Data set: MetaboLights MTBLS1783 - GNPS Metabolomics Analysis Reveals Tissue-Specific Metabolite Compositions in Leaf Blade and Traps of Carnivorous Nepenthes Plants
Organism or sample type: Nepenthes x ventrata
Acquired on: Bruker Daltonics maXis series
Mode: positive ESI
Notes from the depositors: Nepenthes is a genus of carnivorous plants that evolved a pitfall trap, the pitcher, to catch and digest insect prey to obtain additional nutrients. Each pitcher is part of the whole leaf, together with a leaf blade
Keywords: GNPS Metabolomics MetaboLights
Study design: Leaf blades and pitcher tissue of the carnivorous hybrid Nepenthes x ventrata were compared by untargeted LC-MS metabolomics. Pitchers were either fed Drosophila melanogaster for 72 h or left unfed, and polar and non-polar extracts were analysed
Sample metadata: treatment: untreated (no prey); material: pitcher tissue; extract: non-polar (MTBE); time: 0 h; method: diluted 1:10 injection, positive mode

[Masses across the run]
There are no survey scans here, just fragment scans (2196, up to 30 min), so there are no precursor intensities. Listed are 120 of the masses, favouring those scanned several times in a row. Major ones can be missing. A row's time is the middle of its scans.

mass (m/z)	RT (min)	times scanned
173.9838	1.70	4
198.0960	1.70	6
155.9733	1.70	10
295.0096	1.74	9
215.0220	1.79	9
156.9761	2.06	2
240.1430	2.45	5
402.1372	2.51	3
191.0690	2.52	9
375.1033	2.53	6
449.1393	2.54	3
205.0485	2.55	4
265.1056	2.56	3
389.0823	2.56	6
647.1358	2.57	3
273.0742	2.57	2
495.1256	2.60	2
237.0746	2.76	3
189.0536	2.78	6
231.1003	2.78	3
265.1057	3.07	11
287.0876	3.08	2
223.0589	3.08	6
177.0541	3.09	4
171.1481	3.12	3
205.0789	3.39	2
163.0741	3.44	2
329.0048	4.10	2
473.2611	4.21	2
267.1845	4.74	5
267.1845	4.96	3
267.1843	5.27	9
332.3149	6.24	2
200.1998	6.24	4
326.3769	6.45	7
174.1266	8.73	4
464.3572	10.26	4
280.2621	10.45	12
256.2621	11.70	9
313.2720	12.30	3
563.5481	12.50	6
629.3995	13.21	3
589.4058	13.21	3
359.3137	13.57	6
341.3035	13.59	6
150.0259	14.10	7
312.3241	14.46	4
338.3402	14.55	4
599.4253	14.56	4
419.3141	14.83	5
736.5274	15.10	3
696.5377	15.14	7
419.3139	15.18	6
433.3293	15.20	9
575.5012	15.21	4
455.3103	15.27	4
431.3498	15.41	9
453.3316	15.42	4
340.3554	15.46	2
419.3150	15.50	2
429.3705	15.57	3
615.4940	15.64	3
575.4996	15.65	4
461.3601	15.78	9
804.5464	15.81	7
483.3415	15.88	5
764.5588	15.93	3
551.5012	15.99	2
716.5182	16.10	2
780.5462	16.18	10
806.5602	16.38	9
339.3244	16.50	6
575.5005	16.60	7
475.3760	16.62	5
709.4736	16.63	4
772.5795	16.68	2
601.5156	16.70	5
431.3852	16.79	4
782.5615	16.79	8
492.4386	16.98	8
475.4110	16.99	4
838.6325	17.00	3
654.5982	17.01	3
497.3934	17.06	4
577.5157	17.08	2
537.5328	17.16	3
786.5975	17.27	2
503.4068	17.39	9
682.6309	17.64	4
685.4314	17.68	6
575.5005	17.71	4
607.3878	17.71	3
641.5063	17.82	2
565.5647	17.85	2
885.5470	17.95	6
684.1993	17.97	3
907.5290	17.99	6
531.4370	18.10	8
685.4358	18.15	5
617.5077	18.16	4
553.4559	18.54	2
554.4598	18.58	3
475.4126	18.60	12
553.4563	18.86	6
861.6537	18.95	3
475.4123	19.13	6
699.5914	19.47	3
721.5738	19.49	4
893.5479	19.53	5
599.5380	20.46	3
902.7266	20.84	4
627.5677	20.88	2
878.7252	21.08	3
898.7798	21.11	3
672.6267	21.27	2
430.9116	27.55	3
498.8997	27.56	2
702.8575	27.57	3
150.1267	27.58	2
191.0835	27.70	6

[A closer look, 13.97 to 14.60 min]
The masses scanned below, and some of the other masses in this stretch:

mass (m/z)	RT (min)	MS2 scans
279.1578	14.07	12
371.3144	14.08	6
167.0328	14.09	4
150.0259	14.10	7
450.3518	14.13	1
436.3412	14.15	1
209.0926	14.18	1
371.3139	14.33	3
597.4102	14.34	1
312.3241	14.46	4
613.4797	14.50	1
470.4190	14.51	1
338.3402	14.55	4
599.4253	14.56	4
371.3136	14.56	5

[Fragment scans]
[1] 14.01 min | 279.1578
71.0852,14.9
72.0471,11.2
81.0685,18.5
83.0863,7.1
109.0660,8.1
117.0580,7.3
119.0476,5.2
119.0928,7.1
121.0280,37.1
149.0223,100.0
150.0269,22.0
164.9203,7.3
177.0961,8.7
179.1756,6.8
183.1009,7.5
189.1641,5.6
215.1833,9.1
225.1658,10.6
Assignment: Ion C16H23O4+, likely [M+H]+ of C16H22O4; structure open. Estimated probability 0.92. Class: Benzene and substituted derivatives.
Candidates for C16H22O4 [M+H]+, with the chance of each: Dibutyl phthalate, CCCCOC(=O)c1ccccc1C(=O)OCCCC 0.29; Diisobutyl phthalate, CC(C)COC(=O)c1ccccc1C(=O)OCC(C)C 0.04; other 0.67
Assigned peaks: 71.0852 C5H11+; 83.0863 C6H11+ (loss of C10H12O4); 121.0280 C7H5O2+ (loss of C9H18O2); 149.0223 C8H5O3+ (loss of C8H18O); 183.1009 C10H15O3+ (loss of C6H8O); 189.1641 C14H21+ (loss of C2H2O4)

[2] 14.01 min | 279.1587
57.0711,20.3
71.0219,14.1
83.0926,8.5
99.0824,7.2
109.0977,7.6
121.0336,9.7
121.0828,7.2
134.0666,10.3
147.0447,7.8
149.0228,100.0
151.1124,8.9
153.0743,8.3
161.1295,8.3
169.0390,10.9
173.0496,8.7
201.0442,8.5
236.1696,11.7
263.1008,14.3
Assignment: Tentative composition C16H23O4+. Estimated probability 0.55. Class: Benzene and substituted derivatives.
Candidates for C16H22O4 [M+H]+, with the chance of each: Dibutyl phthalate, CCCCOC(=O)c1ccccc1C(=O)OCCCC 0.10; other 0.90
Assigned peaks: 147.0447 C9H7O2+ (loss of C7H16O2); 149.0228 C8H5O3+ (loss of C8H18O); 151.1124 C10H15O+ (loss of C6H8O3)

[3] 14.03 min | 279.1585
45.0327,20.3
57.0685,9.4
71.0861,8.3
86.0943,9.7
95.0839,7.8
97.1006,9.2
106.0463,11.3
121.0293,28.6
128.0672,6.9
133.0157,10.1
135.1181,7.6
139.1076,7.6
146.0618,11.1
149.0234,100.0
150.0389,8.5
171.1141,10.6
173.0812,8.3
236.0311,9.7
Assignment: Ion C16H23O4+, likely [M+H]+ of C16H22O4; structure open. Estimated probability 0.86. Class: Benzene and substituted derivatives.
Candidates for C16H22O4 [M+H]+, with the chance of each: Octyl hydrogen phthalate, CCCCCCCCOC(=O)c1ccccc1C(=O)O 0.28; Dibutyl phthalate, CCCCOC(=O)c1ccccc1C(=O)OCCCC 0.09; Butyl isobutyl phthalate, CCCCOC(=O)c1ccccc1C(=O)OCC(C)C 0.09; Diisobutyl phthalate, CC(C)COC(=O)c1ccccc1C(=O)OCC(C)C 0.05; 2-(2-methylheptoxycarbonyl)benzoic acid, CCCCCC(C)COC(=O)c1ccccc1C(=O)O 0.04; other 0.45
Assigned peaks: 45.0327 C2H5O+; 71.0861 C5H11+; 97.1006 C7H13+ (loss of C9H10O4); 149.0234 C8H5O3+ (loss of C8H18O); 173.0812 C8H13O4+ (loss of C8H10)

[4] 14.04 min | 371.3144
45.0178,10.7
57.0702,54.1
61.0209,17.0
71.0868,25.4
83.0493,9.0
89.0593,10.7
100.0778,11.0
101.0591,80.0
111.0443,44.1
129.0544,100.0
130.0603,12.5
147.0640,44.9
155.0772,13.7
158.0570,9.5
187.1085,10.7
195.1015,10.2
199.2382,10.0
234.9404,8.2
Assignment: Likely Di(2-ethylhexyl) adipate, CCCCC(CC)COC(=O)CCCCC(=O)OCC(CC)CCCC (C22H42O4, [M+H]+). Estimated probability 0.85. Class: Fatty Acyls.
Candidates for C22H42O4 [M+H]+, with the chance of each: Di(2-ethylhexyl) adipate, CCCCC(CC)COC(=O)CCCCC(=O)OCC(CC)CCCC 0.85; other 0.15
Assigned peaks: 57.0702 C4H9+ from *CCCC; 83.0493 C5H7O+; 101.0591 C5H9O2+; 111.0443 C6H7O2+; 129.0544 C6H9O3+; 147.0640 C6H11O4+

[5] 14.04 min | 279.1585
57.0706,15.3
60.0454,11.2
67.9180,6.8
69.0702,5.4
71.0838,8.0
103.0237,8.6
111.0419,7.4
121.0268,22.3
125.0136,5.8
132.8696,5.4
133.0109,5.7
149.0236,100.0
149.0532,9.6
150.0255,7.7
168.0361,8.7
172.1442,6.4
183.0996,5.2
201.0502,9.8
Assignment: Ion C16H23O4+, likely [M+H]+ of C16H22O4; structure open. Estimated probability 0.90. Class: Benzene and substituted derivatives.
Candidates for C16H22O4 [M+H]+, with the chance of each: Diisobutyl phthalate, CC(C)COC(=O)c1ccccc1C(=O)OCC(C)C 0.07; Octyl hydrogen phthalate, CCCCCCCCOC(=O)c1ccccc1C(=O)O 0.06; Dibutyl phthalate, CCCCOC(=O)c1ccccc1C(=O)OCCCC 0.04; other 0.83
Assigned peaks: 57.0706 C4H9+; 69.0702 C5H9+; 149.0236 C8H5O3+ (loss of C8H18O)

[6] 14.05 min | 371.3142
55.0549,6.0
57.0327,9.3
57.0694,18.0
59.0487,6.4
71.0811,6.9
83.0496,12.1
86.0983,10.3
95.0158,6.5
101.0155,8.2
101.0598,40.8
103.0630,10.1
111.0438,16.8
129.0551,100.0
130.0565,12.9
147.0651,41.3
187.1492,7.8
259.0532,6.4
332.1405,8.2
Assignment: Fragments with one fitting formula: 147.0651 C6H11O4+, 129.0551 C6H9O3+, 111.0438 C6H7O2+, 101.0598 C5H9O2+, 83.0496 C5H7O+, 59.0487 C3H7O+, 57.0694 C4H9+, 57.0327 C3H5O+.

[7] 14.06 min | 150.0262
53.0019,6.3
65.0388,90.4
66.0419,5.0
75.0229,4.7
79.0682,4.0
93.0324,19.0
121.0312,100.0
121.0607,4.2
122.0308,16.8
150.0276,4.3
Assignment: Mass differences fit CO to 122.0308.

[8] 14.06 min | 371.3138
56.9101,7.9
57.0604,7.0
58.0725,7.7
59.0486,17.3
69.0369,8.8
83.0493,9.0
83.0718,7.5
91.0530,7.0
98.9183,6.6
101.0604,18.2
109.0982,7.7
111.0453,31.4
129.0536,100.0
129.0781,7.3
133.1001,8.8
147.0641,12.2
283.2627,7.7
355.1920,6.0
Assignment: Composition C22H43O4+; not identified further. A better scan would help confirm this. Estimated probability 0.96.
Assigned peaks: 59.0486 C3H7O+; 83.0493 C5H7O+; 101.0604 C5H9O2+; 129.0536 C6H9O3+; 133.1001 C10H13+; 147.0641 C6H11O4+; 283.2627 C18H35O2+ (loss of C4H8O2)

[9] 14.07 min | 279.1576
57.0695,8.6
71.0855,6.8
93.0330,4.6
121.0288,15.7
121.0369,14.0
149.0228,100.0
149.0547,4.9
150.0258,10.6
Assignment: Ion C16H23O4+, likely [M+H]+ of C16H22O4; structure open. Estimated probability 0.95. Class: Benzene and substituted derivatives.
Assigned peaks: 57.0695 C4H9+; 71.0855 C5H11+; 93.0330 C6H5O+ (loss of C10H18O3); 121.0288 C7H5O2+ (loss of C9H18O2); 149.0228 C8H5O3+ (loss of C8H18O)

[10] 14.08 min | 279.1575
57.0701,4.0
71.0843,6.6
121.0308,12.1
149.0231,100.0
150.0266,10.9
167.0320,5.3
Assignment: Ion C16H23O4+, likely [M+H]+ of C16H22O4; structure open. Estimated probability 0.98. Class: Benzene and substituted derivatives.
Candidates for C16H22O4 [M+H]+, with the chance of each: Octyl hydrogen phthalate, CCCCCCCCOC(=O)c1ccccc1C(=O)O 0.09; Dibutyl phthalate, CCCCOC(=O)c1ccccc1C(=O)OCCCC 0.09; other 0.82
Assigned peaks: 57.0701 C4H9+; 149.0231 C8H5O3+ (loss of C8H18O)

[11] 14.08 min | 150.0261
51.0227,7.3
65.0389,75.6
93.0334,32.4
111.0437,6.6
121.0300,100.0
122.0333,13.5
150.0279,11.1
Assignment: Unassigned.

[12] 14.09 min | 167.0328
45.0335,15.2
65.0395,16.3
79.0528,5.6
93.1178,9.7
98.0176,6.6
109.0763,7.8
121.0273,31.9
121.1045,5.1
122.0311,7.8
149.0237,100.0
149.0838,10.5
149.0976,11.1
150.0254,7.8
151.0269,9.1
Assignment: Ion C8H7O4+, likely [M+H]+ of C8H6O4; structure open. Estimated probability 0.92.
Assigned peaks: 121.0273 C7H5O2+ (loss of CH2O2); 149.0237 C8H5O3+ (loss of H2O)

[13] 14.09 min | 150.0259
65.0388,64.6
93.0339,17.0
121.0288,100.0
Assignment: No confident match or formula.

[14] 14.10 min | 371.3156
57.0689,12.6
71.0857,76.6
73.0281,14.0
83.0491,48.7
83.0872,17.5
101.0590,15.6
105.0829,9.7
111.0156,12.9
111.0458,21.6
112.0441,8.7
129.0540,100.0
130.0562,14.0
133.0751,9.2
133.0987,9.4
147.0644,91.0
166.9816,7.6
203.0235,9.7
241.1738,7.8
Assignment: Tentative composition C22H43O4+. A better scan would help confirm this. Estimated probability 0.84.
Assigned peaks: 57.0689 C4H9+; 71.0857 C5H11+; 73.0281 C3H5O2+; 83.0491 C5H7O+; 101.0590 C5H9O2+; 129.0540 C6H9O3+; 147.0644 C6H11O4+

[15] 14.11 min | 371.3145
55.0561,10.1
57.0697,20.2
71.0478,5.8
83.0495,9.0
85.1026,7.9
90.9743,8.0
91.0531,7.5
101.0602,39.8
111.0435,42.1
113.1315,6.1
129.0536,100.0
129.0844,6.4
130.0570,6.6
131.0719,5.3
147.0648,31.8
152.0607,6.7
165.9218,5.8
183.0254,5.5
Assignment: Composition C22H43O4+; not identified further. A better scan would help confirm this. Estimated probability 0.93.
Assigned peaks: 57.0697 C4H9+; 83.0495 C5H7O+; 91.0531 C7H7+; 101.0602 C5H9O2+; 111.0435 C6H7O2+; 113.1315 C8H17+; 129.0536 C6H9O3+; 147.0648 C6H11O4+

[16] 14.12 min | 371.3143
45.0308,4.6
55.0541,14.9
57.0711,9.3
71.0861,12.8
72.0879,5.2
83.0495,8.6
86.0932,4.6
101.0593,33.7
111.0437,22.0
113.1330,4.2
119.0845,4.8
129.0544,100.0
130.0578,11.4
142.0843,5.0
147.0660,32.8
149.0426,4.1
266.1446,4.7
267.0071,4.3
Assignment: Composition C22H43O4+; not identified further. A better scan would help confirm this. Estimated probability 0.93.
Assigned peaks: 55.0541 C4H7+; 71.0861 C5H11+; 83.0495 C5H7O+; 101.0593 C5H9O2+; 111.0437 C6H7O2+; 113.1330 C8H17+; 119.0845 C9H11+; 129.0544 C6H9O3+

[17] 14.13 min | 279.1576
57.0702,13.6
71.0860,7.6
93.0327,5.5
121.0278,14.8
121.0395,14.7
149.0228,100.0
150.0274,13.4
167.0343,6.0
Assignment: Ion C16H23O4+, likely [M+H]+ of C16H22O4; structure open. Estimated probability 0.98. Class: Benzene and substituted derivatives.
Assigned peaks: 57.0702 C4H9+; 71.0860 C5H11+; 93.0327 C6H5O+ (loss of C10H18O3); 121.0278 C7H5O2+ (loss of C9H18O2); 149.0228 C8H5O3+ (loss of C8H18O); 167.0343 C8H7O4+ (loss of C8H16)

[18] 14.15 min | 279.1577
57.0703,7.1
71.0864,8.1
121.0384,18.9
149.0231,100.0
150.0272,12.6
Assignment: Tentatively Diisobutyl phthalate, CC(C)COC(=O)c1ccccc1C(=O)OCC(C)C or a related isomer (C16H22O4, [M+H]+). Estimated probability 0.60. Class: Benzene and substituted derivatives.
Candidates for C16H22O4 [M+H]+, with the chance of each: Diisobutyl phthalate, CC(C)COC(=O)c1ccccc1C(=O)OCC(C)C 0.29; Dibutyl phthalate, CCCCOC(=O)c1ccccc1C(=O)OCCCC 0.12; Octyl hydrogen phthalate, CCCCCCCCOC(=O)c1ccccc1C(=O)O 0.11; MEHP, CCCCC(CC)COC(=O)c1ccccc1C(=O)O 0.07; other 0.41
Assigned peaks: 57.0703 C4H9+; 71.0864 C5H11+; 149.0231 C8H5O3+ (loss of C8H18O)

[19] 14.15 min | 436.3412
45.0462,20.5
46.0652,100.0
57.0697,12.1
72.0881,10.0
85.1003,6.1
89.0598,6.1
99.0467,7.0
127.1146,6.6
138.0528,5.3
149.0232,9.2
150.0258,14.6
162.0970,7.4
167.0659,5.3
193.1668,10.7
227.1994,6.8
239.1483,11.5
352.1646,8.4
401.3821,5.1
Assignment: Composition C26H46NO4+; not identified further. Estimated probability 0.90. Class: Benzene and substituted derivatives. A better scan would help confirm this.
Assigned peaks: 57.0697 C4H9+; 85.1003 C6H13+; 149.0232 C8H5O3+; 227.1994 C14H27O2+

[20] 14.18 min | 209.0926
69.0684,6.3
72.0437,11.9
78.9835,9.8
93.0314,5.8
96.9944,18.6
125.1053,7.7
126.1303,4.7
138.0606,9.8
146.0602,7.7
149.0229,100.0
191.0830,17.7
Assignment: Mass differences fit H2O to 191.0830. Fragments with one fitting formula: 72.0437 C3H6NO+.

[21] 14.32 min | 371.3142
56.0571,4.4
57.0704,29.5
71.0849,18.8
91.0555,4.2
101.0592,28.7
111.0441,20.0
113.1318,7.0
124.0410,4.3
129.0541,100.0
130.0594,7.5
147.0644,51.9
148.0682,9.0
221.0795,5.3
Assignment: Level 3: C22H42O4 | [M+H]+ | Di(2-ethylhexyl) adipate or isomer | CCCCC(CC)COC(=O)CCCCC(=O)OCC(CC)CCCC. (Fatty Acyls).
Assigned peaks: 57.0704 C4H9+; 71.0849 C5H11+; 101.0592 C5H9O2+; 111.0441 C6H7O2+; 129.0541 C6H9O3+; 147.0644 C6H11O4+

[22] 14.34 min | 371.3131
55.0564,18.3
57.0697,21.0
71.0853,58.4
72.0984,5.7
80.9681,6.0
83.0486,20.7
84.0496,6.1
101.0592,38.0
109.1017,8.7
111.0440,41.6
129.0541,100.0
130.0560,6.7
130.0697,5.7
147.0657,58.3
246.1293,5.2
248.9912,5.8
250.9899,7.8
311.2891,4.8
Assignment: Level 3: C22H42O4 | [M+H]+ | Di(2-ethylhexyl) adipate or isomer | CCCCC(CC)COC(=O)CCCCC(=O)OCC(CC)CCCC. Belongs to Fatty Acyls.
Assigned peaks: 57.0697 C4H9+; 71.0853 C5H11+; 83.0486 C5H7O+; 101.0592 C5H9O2+; 111.0440 C6H7O2+; 129.0541 C6H9O3+; 147.0657 C6H11O4+

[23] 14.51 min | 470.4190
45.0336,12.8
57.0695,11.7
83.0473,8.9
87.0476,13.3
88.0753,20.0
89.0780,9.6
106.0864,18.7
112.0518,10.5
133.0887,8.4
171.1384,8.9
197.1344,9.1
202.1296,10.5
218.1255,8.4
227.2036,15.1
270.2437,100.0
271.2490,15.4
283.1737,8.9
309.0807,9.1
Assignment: Tentative composition C28H56NO4+.

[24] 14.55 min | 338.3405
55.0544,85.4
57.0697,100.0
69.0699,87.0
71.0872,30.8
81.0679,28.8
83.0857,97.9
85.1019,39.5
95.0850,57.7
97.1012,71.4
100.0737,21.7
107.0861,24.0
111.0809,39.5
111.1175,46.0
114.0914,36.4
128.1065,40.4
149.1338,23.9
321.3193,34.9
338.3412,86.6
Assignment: Ion C22H44NO+, likely [M+H]+ of C22H43NO; structure open. Estimated probability 0.94. Class: Fatty Acyls.
Assigned peaks: 55.0544 C4H7+; 57.0697 C4H9+; 69.0699 C5H9+; 83.0857 C6H11+; 85.1019 C6H13+; 95.0850 C7H11+; 97.1012 C7H13+; 107.0861 C8H11+; 111.0809 C7H11O+; 111.1175 C8H15+; 114.0914 C6H12NO+; 128.1065 C7H14NO+; 338.3412 precursor

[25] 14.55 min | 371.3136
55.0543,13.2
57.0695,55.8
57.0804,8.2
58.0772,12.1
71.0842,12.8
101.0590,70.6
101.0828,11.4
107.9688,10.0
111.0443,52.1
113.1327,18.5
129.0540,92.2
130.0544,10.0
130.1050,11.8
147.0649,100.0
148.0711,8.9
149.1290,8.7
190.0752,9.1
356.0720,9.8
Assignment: [M+H]+ of C22H42O4. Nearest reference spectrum Di(2-ethylhexyl) adipate, CCCCC(CC)COC(=O)CCCCC(=O)OCC(CC)CCCC; the fit is partial, so an isomer is as likely. Belongs to Fatty Acyls.
Assigned peaks: 55.0543 C4H7+; 57.0695 C4H9+; 101.0590 C5H9O2+; 111.0443 C6H7O2+; 129.0540 C6H9O3+; 147.0649 C6H11O4+

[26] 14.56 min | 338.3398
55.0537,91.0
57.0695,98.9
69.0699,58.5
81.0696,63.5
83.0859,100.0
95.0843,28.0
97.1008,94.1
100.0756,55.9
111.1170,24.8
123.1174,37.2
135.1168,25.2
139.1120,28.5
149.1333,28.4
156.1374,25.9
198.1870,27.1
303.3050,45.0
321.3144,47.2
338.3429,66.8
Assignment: Tentative: FA 22:1 amide (C22H43NO, [M+H]+). Belongs to fatty acid amide.
Assigned peaks: 55.0537 C4H7+; 57.0695 C4H9+; 69.0699 C5H9+; 81.0696 C6H9+; 83.0859 C6H11+; 97.1008 C7H13+; 100.0756 C5H10NO+; 111.1170 C8H15+; 123.1174 C9H15+; 135.1168 C10H15+; 139.1120 C9H15O+ (loss of C13H29N); 156.1374 C9H18NO+ (loss of C13H26); 303.3050 C22H39+ (loss of H2O + NH3); 321.3144 C22H41O+ (loss of NH3); 338.3429 precursor

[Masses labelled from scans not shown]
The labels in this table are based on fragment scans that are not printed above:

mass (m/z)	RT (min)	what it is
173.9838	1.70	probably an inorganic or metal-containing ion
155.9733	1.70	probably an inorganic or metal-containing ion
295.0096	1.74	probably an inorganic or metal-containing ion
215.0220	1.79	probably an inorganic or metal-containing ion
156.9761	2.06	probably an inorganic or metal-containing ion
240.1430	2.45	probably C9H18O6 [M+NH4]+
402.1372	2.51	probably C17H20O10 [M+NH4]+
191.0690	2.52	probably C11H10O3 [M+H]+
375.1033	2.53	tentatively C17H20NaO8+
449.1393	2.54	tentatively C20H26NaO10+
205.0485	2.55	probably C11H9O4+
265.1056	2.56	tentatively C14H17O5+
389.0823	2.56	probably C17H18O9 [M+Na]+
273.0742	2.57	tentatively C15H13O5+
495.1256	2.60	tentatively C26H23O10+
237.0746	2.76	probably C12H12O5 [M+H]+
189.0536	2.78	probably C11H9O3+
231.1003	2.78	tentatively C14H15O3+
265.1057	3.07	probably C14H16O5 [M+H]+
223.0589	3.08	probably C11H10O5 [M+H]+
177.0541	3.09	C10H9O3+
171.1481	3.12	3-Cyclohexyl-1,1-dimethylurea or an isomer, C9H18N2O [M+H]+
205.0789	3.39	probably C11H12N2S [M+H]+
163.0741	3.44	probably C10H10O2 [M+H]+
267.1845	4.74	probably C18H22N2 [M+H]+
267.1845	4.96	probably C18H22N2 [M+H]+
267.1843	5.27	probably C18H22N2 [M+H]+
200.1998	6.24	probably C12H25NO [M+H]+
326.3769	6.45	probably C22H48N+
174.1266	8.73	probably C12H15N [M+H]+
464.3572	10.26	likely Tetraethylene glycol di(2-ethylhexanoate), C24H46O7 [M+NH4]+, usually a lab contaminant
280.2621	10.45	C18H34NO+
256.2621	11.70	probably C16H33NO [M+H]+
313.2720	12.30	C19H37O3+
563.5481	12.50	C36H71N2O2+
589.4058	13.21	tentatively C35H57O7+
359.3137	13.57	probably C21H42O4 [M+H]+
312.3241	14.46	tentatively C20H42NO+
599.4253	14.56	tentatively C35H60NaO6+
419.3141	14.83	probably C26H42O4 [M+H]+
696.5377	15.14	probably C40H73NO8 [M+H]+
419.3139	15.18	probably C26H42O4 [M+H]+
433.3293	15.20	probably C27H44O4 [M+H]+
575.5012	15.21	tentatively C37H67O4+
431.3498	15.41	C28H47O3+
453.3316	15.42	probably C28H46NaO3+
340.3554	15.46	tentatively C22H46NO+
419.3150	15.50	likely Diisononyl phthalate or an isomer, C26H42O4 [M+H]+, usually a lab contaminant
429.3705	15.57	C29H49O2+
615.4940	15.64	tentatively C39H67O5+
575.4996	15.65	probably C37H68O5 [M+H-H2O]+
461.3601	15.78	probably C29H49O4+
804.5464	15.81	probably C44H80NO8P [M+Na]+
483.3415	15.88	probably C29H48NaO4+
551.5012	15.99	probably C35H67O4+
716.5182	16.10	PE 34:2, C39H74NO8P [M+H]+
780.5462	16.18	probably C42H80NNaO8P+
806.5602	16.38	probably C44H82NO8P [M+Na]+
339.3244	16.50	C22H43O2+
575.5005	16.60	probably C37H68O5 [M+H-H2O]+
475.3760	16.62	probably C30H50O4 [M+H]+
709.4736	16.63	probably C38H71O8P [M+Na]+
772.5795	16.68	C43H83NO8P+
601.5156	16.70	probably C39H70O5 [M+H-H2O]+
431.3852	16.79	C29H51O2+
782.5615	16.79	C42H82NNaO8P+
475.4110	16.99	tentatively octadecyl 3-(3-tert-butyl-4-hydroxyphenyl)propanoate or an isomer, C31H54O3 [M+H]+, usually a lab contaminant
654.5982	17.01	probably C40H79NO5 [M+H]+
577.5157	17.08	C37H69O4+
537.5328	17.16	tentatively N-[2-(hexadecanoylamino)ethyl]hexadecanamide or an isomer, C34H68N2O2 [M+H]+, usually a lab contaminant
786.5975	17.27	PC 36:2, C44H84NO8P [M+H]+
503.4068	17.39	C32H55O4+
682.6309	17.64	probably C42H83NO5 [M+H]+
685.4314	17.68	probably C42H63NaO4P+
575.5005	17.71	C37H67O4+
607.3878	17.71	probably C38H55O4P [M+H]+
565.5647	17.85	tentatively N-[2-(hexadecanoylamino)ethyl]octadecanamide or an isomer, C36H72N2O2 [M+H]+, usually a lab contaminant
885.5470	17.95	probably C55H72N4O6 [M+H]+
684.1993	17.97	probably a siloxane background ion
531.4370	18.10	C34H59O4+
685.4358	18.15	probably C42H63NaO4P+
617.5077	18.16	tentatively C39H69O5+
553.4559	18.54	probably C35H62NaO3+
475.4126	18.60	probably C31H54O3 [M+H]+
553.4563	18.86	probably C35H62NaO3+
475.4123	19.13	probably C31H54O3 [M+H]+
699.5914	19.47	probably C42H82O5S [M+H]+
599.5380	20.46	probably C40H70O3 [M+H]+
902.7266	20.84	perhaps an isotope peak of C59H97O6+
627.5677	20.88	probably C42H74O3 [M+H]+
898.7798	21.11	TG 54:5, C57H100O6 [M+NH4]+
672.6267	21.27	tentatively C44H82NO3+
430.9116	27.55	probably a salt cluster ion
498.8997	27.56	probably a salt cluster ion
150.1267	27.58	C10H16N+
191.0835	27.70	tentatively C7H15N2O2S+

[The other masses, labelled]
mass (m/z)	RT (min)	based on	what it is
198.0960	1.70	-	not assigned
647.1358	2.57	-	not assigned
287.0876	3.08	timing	probably [M+Na]+ of the molecule that gives 265.1057 (C14H16O5)
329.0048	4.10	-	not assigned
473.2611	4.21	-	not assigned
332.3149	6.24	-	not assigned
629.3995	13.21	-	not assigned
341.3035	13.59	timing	probably [M+H-H2O]+ of the molecule that gives 359.3137 (C21H42O4)
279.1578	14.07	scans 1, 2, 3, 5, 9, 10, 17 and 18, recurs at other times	tentatively Diisobutyl phthalate or an isomer, C16H22O4 [M+H]+, usually a lab contaminant (perhaps background, or a peak's tail)
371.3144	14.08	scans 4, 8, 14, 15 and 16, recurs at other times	likely Di(2-ethylhexyl) adipate, C22H42O4 [M+H]+, usually a lab contaminant (perhaps background, or a peak's tail)
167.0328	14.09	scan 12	probably C8H6O4 [M+H]+
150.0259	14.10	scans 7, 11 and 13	not assigned
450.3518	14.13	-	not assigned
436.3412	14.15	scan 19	probably C26H46NO4+
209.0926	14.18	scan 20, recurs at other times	not assigned (perhaps background, or a peak's tail)
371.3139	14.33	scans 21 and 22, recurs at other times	tentatively Di(2-ethylhexyl) adipate or an isomer, C22H42O4 [M+H]+, usually a lab contaminant (perhaps background, or a peak's tail)
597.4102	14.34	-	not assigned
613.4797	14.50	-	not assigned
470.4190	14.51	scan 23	tentatively C28H56NO4+
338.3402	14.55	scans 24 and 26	tentatively FA 22:1 amide or an isomer, C22H43NO [M+H]+, usually a lab contaminant
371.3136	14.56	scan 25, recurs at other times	tentatively Di(2-ethylhexyl) adipate or an isomer, C22H42O4 [M+H]+, usually a lab contaminant (perhaps background, or a peak's tail)
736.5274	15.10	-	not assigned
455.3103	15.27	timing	probably [M+Na]+ of the molecule that gives 433.3293 (C27H44O4)
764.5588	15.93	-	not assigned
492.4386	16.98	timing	probably [M+NH4]+ of the molecule that gives 475.4110 (C31H54O3), usually a lab contaminant
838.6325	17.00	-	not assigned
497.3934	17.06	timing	probably [M+Na]+ of the molecule that gives 475.4110 (C31H54O3), usually a lab contaminant
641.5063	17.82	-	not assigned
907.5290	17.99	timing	probably [M+Na]+ of the molecule that gives 885.5470 (C55H72N4O6)
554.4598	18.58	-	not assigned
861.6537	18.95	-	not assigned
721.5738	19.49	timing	probably [M+Na]+ of the molecule that gives 699.5914 (C42H82O5S)
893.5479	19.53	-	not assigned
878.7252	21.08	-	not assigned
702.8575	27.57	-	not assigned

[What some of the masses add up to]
- At 3.07 min, 2 masses probably come from one molecule, C14H16O5: 265.1057 [M+H]+ and 287.0876 [M+Na]+.
- At 13.57 min, 2 masses probably come from one molecule, C21H42O4: 359.3137 [M+H]+ and 341.3035 [M+H-H2O]+.
- At 15.20 min, 2 masses probably come from one molecule, C27H44O4: 433.3293 [M+H]+ and 455.3103 [M+Na]+.
- At 16.99 min, 3 masses probably come from one molecule, tentatively octadecyl 3-(3-tert-butyl-4-hydroxyphenyl)propanoate or an isomer (C31H54O3), usually a lab contaminant: 475.4110 [M+H]+, 497.3934 [M+Na]+ and 492.4386 [M+NH4]+.
- At 17.95 min, 2 masses probably come from one molecule, C55H72N4O6: 885.5470 [M+H]+ and 907.5290 [M+Na]+.
- At 19.47 min, 2 masses probably come from one molecule, C42H82O5S: 699.5914 [M+H]+ and 721.5738 [M+Na]+.